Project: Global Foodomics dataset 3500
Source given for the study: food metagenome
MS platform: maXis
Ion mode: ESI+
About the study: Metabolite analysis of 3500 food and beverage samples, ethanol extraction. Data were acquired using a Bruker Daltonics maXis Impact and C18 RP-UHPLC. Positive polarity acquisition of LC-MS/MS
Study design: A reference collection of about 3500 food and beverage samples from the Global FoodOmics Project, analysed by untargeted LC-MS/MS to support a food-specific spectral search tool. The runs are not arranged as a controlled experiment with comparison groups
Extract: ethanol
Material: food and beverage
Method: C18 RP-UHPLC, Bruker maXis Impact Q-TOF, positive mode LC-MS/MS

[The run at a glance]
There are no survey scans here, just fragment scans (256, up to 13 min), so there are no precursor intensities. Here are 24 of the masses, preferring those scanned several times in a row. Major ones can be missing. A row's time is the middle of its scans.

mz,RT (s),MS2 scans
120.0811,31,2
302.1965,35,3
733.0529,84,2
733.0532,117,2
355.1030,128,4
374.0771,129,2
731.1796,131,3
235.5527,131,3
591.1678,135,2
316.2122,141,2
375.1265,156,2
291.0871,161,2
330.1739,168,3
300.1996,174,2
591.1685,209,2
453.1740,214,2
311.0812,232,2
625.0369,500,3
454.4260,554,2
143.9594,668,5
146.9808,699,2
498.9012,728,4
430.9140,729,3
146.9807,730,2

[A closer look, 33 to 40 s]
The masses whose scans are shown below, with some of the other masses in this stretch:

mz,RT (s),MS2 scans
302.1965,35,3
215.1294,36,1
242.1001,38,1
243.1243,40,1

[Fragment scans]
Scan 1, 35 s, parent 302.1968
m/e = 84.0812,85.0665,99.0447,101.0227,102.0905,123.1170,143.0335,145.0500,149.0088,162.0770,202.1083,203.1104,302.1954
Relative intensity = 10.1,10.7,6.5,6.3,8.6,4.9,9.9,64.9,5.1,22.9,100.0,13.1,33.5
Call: Likely CC1(C)CC(O)CC(C)(C)N1CCOC(=O)CCC(=O)O (C15H27NO5, [M+H]+). Estimated probability 0.72.
Chance of each structure for C15H27NO5 [M+H]+:
- CC1(C)CC(O)CC(C)(C)N1CCOC(=O)CCC(=O)O, p=0.72
- not listed, p=0.28

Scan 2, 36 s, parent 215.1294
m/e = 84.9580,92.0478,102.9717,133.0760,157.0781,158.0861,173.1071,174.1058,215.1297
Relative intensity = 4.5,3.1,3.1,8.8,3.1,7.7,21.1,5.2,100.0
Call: Likely formula C12H14N4 ([M+H]+, ion C12H15N4+). This scan alone may not settle the call. Estimated probability 0.91.

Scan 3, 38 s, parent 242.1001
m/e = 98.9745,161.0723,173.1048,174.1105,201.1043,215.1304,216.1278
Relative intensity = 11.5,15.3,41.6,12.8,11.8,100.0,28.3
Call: Composition C9H17NNaO5+; not identified further. This ion alone may not settle the call. Some main peaks are unassigned, so the spectrum may be mixed.

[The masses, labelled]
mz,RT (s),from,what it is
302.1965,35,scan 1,"likely CC1(C)CC(O)CC(C)(C)N1CCOC(=O)CCC(=O)O, C15H27NO5 [M+H]+, usually a lab contaminant"
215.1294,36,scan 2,probably C12H14N4 [M+H]+
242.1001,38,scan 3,probably C9H17NNaO5+ (the spectrum may be mixed)
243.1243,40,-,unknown